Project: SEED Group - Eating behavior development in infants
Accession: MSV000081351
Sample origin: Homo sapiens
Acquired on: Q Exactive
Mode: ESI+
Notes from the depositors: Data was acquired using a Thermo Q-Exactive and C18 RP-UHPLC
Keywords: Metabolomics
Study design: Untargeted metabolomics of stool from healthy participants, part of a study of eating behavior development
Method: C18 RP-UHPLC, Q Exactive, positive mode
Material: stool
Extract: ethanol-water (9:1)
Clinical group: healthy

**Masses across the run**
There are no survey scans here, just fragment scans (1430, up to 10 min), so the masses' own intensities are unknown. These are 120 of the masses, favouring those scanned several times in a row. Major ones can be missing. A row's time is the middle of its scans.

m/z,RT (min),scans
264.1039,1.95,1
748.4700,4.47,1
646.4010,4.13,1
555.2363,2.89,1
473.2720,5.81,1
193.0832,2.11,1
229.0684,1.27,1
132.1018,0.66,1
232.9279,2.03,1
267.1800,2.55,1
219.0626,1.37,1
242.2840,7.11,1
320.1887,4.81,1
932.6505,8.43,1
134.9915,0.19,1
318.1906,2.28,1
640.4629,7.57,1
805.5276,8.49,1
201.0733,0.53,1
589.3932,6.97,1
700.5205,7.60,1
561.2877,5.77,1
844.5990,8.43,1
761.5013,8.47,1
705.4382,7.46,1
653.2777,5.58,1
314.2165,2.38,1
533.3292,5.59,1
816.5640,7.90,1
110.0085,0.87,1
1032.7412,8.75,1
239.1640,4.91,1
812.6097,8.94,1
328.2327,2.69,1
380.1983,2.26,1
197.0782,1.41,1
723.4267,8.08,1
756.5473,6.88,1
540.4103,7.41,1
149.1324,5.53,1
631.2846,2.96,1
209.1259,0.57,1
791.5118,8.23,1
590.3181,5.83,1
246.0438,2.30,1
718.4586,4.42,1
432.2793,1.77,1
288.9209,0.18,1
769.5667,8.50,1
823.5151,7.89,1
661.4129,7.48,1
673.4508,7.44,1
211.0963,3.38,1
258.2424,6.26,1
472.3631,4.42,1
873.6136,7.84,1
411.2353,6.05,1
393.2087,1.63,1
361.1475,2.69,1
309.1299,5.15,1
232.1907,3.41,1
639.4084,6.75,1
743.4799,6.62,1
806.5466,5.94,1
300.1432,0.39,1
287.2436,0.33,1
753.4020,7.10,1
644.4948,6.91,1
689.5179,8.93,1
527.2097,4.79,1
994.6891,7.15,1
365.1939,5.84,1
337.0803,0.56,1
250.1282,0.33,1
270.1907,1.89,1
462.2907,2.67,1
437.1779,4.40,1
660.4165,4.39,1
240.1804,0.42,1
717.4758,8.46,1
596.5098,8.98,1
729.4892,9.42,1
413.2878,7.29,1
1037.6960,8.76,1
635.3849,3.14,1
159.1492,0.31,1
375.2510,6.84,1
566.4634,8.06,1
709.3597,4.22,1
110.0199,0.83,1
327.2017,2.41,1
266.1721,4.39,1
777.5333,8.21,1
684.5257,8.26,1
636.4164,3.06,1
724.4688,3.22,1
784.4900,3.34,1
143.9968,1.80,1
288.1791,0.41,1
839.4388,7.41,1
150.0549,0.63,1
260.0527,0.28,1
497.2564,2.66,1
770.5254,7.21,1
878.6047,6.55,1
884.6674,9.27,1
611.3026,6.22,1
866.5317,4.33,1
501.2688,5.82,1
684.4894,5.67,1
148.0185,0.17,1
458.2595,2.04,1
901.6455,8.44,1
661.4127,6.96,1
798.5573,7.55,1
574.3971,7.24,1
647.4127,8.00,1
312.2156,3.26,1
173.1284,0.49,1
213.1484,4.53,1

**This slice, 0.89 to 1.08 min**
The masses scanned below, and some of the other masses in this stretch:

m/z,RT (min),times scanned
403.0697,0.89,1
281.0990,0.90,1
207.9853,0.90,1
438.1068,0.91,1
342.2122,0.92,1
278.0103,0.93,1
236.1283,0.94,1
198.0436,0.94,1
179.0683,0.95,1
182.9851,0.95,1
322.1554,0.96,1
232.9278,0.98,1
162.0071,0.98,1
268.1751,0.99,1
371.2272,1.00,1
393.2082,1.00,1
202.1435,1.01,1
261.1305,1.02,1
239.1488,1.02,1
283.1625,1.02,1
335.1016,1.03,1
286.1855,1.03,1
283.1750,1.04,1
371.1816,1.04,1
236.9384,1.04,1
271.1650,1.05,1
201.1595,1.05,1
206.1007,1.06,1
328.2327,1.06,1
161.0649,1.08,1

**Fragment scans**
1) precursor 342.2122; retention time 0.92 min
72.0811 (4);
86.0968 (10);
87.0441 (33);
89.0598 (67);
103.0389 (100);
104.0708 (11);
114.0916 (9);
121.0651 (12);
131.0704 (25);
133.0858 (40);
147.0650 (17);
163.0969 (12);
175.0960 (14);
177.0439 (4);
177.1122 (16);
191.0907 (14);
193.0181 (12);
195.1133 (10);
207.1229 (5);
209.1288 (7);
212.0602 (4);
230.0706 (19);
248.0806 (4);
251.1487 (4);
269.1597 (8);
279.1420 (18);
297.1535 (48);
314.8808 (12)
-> [M+NH4]+ of C14H28O8; a weak lead is CCOC(=O)COCCOCCOCCOCCOCCO or something close to it. Confidence 0.51.
Structure candidates for C14H28O8 [M+NH4]+, most likely first:
- CCOC(=O)COCCOCCOCCOCCOCCO, p=42%
- none of these, p=58%
Peak formulas, by exact mass:
- 297.1535 C12H25O8+ loss of C2H7N
- 269.1597 C11H25O7+ loss of C3H7NO
- 251.1487 C11H23O6+ loss of C3H9NO2
- 207.1229 C9H19O5+
- 177.1122 C8H17O4+
- 175.0960 C8H15O4+
- 163.0969 C7H15O4+
- 147.0650 C6H11O4+
- 131.0704 C6H11O3+
- 121.0651 C8H9O+
- 103.0389 C4H7O3+
- 89.0598 C4H9O2+
- 87.0441 C4H7O2+

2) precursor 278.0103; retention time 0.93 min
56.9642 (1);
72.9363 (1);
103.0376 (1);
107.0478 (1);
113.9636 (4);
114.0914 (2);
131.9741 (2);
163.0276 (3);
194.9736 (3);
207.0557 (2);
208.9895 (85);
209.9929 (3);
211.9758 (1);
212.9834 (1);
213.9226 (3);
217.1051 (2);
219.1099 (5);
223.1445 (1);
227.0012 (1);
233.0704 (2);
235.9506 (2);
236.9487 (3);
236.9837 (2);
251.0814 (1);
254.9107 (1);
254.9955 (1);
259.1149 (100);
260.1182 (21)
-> Probably not a sample metabolite as such: iron adduct ion, FeC8H15N2O3Cl+. Confidence 0.78.

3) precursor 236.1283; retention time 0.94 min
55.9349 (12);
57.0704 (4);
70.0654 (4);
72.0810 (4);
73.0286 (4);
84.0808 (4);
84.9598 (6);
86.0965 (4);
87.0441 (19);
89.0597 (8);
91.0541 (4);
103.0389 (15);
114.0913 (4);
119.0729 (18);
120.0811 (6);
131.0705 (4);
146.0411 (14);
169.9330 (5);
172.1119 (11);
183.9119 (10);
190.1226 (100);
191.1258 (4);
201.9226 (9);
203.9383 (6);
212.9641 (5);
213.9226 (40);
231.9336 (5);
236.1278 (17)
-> Likely formula C13H17NO3 ([M+H]+, ion C13H18NO3+). Confidence 0.98. Class: Carboxylic acids and derivatives.
Structure candidates for C13H17NO3 [M+H]+, most likely first:
- CC(=O)C(C)NC(Cc1ccccc1)C(=O)O (in silico), p=11%
- none of these, p=89%
Peak formulas, by exact mass:
- 236.1278 C13H18NO3+ precursor
- 190.1226 C12H16NO+ loss of CH2O2
- 172.1119 C12H14N+ loss of CH2O2 + H2O
- 120.0811 C8H10N+
- 119.0729 C8H9N+•
- 114.0913 C6H12NO+
- 103.0389 C4H7O3+
- 91.0541 C7H7+
- 87.0441 C4H7O2+
- 73.0286 C3H5O2+
- 70.0654 C4H8N+

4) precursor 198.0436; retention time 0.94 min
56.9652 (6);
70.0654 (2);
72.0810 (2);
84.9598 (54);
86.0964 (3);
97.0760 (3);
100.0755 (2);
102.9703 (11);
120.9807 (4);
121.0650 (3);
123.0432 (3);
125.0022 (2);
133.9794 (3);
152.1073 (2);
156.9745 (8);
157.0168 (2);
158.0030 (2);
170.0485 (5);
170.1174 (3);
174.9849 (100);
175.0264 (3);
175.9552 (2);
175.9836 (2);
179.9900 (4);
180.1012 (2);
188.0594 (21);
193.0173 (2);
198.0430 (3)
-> Probably not a sample metabolite as such: calcium adduct ion, CaC7H12NO3+. Confidence 0.57.

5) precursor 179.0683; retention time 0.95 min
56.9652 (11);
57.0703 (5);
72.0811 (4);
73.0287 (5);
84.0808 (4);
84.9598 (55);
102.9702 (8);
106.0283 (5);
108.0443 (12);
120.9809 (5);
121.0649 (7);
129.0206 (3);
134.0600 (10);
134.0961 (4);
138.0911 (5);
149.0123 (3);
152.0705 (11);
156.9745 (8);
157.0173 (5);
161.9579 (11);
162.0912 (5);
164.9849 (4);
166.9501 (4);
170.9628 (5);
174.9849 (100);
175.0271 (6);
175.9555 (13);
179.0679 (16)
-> By mass alone: 108.0443 C6H6NO+, 73.0287 C3H5O2+.

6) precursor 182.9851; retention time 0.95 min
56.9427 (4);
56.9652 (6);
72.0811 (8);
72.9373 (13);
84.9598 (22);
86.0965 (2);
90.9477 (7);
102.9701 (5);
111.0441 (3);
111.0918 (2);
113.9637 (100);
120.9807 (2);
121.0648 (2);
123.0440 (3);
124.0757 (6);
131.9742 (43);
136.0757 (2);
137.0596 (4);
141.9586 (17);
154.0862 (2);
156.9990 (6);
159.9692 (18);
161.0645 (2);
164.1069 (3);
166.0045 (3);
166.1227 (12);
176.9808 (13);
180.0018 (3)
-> Likely inorganic or metal-containing ion. Confidence 0.80.

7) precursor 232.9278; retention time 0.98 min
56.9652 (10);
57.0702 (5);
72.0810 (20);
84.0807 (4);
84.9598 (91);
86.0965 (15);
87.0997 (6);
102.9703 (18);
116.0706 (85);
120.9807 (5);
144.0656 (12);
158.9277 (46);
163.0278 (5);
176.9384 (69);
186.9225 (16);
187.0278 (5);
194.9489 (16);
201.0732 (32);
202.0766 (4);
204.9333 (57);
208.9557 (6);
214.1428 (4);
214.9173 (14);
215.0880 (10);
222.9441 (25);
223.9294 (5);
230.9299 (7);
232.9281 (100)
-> Likely inorganic or metal-containing ion. Confidence 0.80.

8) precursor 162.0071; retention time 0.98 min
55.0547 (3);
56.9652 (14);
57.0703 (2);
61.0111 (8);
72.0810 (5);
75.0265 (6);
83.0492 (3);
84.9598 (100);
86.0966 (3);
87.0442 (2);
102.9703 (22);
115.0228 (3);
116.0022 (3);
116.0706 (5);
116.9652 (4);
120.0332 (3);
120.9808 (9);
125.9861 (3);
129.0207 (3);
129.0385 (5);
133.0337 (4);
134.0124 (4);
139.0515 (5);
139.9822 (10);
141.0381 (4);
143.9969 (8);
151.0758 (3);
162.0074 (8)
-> Likely metal adduct ion. Confidence 0.64.

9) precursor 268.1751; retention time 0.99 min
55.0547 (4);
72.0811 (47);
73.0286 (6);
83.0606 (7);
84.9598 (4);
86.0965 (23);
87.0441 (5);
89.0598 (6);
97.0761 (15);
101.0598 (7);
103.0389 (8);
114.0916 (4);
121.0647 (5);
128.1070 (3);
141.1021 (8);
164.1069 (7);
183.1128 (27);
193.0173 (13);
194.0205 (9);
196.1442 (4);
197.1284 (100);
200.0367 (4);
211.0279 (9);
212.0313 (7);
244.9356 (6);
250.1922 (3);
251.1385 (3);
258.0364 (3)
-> Best ion formula, uncertain: C11H26NO6+. This spectrum alone may not be enough to confirm it.

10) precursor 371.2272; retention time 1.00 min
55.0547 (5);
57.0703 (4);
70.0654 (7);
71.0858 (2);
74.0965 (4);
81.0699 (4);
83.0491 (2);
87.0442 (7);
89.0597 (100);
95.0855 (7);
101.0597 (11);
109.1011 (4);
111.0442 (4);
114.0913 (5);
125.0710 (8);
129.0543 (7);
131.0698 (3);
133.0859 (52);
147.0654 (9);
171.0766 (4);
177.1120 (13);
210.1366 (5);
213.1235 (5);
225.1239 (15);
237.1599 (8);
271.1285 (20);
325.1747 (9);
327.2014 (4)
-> Best ion formula, uncertain: C16H35O9+. Confidence 0.83.
Peak formulas, by exact mass:
- 327.2014 C14H31O8+ loss of C2H4O
- 177.1120 C8H17O4+
- 147.0654 C6H11O4+
- 129.0543 C6H9O3+
- 111.0442 C6H7O2+
- 109.1011 C8H13+
- 101.0597 C5H9O2+
- 95.0855 C7H11+
- 89.0597 C4H9O2+
- 87.0442 C4H7O2+
- 55.0547 C4H7+

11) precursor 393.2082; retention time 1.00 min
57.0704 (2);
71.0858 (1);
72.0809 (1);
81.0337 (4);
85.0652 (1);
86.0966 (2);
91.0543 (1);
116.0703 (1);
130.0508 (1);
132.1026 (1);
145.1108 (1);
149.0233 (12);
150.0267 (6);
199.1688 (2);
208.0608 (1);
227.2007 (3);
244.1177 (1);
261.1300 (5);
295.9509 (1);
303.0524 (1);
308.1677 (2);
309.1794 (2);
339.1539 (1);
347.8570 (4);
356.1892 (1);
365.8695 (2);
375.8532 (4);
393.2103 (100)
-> By mass alone: 132.1026 C6H14NO2+, 116.0703 C5H10NO2+, 91.0543 C7H7+, 86.0966 C5H12N+, 85.0652 C5H9O+, 81.0337 C5H5O+, 72.0809 C4H10N+, 71.0858 C5H11+, 57.0704 C4H9+.

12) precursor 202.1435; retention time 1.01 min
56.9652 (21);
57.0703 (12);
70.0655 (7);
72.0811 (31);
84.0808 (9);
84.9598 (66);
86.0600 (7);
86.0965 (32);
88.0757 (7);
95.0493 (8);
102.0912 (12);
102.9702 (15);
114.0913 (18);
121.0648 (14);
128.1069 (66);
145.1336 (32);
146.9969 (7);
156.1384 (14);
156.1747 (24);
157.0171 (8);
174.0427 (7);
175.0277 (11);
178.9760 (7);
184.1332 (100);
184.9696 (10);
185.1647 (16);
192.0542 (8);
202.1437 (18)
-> Likely formula C10H19NO3 ([M+H]+, ion C10H20NO3+). Confidence 0.86.
Peak formulas, by exact mass:
- 202.1437 C10H20NO3+ precursor
- 184.1332 C10H18NO2+ loss of H2O
- 156.1384 C9H18NO+ loss of CH2O2
- 128.1069 C7H14NO+ loss of C3H6O2
- 121.0648 C8H9O+
- 114.0913 C6H12NO+ loss of C4H8O2
- 102.0912 C5H12NO+
- 95.0493 C6H7O+
- 88.0757 C4H10NO+
- 86.0965 C5H12N+
- 86.0600 C4H8NO+
- 84.0808 C5H10N+
- 72.0811 C4H10N+
- 70.0655 C4H8N+
- 57.0703 C4H9+

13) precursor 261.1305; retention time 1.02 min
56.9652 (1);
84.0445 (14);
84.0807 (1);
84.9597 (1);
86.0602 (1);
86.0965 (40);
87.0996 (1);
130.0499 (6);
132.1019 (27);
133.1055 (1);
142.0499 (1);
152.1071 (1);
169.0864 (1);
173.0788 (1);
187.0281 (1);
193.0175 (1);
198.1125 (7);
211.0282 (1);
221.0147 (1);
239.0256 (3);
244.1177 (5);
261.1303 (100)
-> By mass alone: 132.1019 C6H14NO2+, 86.0965 C5H12N+, 84.0445 C4H6NO+. Possible markers: 86.0965 (leucine or isoleucine immonium), 84.0445 (glutamate or glutamine fragment).

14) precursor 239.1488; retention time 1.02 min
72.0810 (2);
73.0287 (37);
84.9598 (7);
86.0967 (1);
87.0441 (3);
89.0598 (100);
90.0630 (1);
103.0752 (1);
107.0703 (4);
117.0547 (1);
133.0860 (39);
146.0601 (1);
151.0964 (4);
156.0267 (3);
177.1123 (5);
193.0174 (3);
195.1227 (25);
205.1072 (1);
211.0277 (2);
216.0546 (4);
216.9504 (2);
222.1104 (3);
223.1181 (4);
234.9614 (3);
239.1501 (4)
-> Composition C10H23O6+; not identified further. Confidence 1.00. Class: Organooxygen compounds. Possibly formed in the source.
Peak formulas, by exact mass:
- 239.1501 C10H23O6+ precursor
- 223.1181 C9H19O6+ loss of CH4
- 195.1227 C8H19O5+ loss of C2H4O
- 177.1123 C8H17O4+ loss of C2H6O2
- 107.0703 C4H11O3+
- 89.0598 C4H9O2+
- 73.0287 C3H5O2+

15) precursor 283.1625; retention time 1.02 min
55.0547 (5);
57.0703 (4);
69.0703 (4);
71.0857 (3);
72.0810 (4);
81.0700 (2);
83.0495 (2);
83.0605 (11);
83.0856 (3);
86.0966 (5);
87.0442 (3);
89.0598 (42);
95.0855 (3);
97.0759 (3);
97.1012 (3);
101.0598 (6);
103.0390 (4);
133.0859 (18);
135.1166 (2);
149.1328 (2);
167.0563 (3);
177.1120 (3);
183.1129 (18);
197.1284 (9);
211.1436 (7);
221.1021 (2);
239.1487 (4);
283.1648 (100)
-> By mass alone: 103.0390 C4H7O3+, 101.0598 C5H9O2+, 97.1012 C7H13+, 97.0759 C5H9N2+, 95.0855 C7H11+, 89.0598 C4H9O2+, 87.0442 C4H7O2+, 86.0966 C5H12N+, 83.0856 C6H11+, 83.0605 C4H7N2+, 83.0495 C5H7O+, 81.0700 C6H9+, 72.0810 C4H10N+, 71.0857 C5H11+, 69.0703 C5H9+, 57.0703 C4H9+, 55.0547 C4H7+. Possible markers: 89.0598 (polyethylene glycol unit).

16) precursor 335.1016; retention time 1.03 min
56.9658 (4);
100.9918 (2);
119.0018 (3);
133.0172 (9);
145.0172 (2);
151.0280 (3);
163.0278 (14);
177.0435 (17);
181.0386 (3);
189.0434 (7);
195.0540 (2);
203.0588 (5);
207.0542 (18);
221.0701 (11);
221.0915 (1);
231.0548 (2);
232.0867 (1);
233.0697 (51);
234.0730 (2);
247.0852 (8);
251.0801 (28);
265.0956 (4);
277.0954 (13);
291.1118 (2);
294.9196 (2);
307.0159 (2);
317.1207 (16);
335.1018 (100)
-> Likely metal adduct ion. Confidence 0.61.

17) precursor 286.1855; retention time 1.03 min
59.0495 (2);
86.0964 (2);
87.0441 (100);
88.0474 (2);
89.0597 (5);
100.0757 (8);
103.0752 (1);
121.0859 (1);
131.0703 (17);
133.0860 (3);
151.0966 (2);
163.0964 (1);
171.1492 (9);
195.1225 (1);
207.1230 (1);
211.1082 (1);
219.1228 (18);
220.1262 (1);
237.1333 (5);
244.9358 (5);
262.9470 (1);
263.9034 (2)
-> Best ion formula, uncertain: C11H28NO7+. Confidence 0.69.
Structure candidates for C11H24O7 [M+NH4]+, most likely first:
- COC(O)COCCOCCOCCOCCO, p=47%
- none of these, p=53%
Peak formulas, by exact mass:
- 237.1333 C10H21O6+
- 219.1228 C10H19O5+
- 131.0703 C6H11O3+
- 89.0597 C4H9O2+
- 87.0441 C4H7O2+

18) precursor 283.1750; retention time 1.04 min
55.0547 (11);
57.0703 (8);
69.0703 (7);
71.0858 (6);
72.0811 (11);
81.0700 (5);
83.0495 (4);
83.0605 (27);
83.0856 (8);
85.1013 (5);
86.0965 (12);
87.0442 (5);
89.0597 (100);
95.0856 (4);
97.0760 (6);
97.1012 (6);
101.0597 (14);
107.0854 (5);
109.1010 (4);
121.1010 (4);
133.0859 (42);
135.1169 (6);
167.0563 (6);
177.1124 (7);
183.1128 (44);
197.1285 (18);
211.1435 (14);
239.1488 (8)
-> By mass alone: 167.0563 C6H7N4O2+, 97.0760 C5H9N2+, 89.0597 C4H9O2+, 86.0965 C5H12N+, 83.0856 C6H11+, 83.0605 C4H7N2+, 81.0700 C6H9+, 72.0811 C4H10N+, 71.0858 C5H11+, 69.0703 C5H9+, 57.0703 C4H9+, 55.0547 C4H7+. Possible markers: 89.0597 (polyethylene glycol unit).

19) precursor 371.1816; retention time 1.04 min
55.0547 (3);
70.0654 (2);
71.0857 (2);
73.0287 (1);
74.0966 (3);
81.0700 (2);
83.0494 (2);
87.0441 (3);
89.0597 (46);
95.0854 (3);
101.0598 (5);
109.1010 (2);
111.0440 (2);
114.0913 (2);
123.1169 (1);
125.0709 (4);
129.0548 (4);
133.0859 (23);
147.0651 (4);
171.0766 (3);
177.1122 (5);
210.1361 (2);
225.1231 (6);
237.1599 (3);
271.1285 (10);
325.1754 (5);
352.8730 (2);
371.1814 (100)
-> Best ion formula, uncertain: C17H27N2O7+. Confidence 0.57.
Peak formulas, by exact mass:
- 371.1814 C17H27N2O7+ precursor
- 325.1754 C16H25N2O5+ loss of CH2O2
- 271.1285 C12H19N2O5+
- 237.1599 C13H21N2O2+
- 225.1231 C11H17N2O3+
- 177.1122 C8H17O4+
- 171.0766 C7H11N2O3+
- 147.0651 C6H11O4+
- 129.0548 C6H9O3+
- 125.0709 C6H9N2O+
- 109.1010 C8H13+
- 101.0598 C5H9O2+
- 95.0854 C7H11+
- 89.0597 C4H9O2+
- 87.0441 C4H7O2+
- 83.0494 C5H7O+
- 74.0966 C4H12N+
- 70.0654 C4H8N+
- 55.0547 C4H7+

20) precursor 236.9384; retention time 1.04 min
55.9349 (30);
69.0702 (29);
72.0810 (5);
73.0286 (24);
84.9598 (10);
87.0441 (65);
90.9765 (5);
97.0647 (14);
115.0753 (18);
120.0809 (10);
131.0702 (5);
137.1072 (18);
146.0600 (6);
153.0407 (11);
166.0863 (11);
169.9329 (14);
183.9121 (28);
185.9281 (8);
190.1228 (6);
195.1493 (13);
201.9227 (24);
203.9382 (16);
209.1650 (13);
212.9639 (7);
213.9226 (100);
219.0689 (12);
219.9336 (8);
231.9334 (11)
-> Likely inorganic or metal-containing ion. Confidence 0.80.

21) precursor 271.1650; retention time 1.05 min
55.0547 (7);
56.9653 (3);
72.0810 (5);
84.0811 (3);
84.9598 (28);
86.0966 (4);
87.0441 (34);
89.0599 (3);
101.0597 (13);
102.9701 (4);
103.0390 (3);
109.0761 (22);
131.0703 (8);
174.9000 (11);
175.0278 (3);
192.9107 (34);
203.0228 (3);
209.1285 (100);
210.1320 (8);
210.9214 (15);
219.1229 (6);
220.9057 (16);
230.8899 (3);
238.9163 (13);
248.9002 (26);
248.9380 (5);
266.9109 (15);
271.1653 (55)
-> Likely formula C13H22N2O4 ([M+H]+, ion C13H23N2O4+). This scan alone may not settle the call. Confidence 0.71.
Peak formulas, by exact mass:
- 271.1653 C13H23N2O4+ precursor
- 209.1285 C11H17N2O2+ loss of C2H6O2
- 131.0703 C6H11O3+
- 109.0761 C6H9N2+
- 101.0597 C5H9O2+
- 87.0441 C4H7O2+
- 86.0966 C5H12N+
- 72.0810 C4H10N+
- 55.0547 C4H7+

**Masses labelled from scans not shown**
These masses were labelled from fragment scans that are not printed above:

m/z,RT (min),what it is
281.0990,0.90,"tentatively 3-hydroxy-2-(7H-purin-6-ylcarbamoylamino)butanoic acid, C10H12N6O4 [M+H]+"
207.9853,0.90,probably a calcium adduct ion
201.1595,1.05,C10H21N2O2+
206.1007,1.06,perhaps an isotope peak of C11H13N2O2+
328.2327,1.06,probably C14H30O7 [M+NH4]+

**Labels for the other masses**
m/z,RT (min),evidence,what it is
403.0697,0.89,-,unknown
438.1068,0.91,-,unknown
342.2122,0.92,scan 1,"tentatively CCOC(=O)COCCOCCOCCOCCOCCO or an isomer, C14H28O8 [M+NH4]+, usually a lab contaminant"
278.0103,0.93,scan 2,probably an iron adduct ion
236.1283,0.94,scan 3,probably C13H17NO3 [M+H]+
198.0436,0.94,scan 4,probably a calcium adduct ion
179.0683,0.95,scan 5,unknown
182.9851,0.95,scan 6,probably an inorganic or metal-containing ion
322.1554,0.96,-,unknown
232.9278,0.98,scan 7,probably an inorganic or metal-containing ion
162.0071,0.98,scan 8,probably a metal adduct ion
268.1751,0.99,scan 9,tentatively C11H26NO6+
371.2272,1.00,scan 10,tentatively C16H35O9+
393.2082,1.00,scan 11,unknown
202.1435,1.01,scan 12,probably C10H19NO3 [M+H]+
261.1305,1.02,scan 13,unknown
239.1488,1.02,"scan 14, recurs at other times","C10H23O6+ (perhaps background, or a peak's tail)"
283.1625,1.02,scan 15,unknown
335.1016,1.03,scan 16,probably a metal adduct ion
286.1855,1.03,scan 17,tentatively C11H28NO7+
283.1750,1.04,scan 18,unknown
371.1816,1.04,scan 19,tentatively C17H27N2O7+
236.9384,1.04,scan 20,probably an inorganic or metal-containing ion
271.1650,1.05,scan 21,probably C13H22N2O4 [M+H]+
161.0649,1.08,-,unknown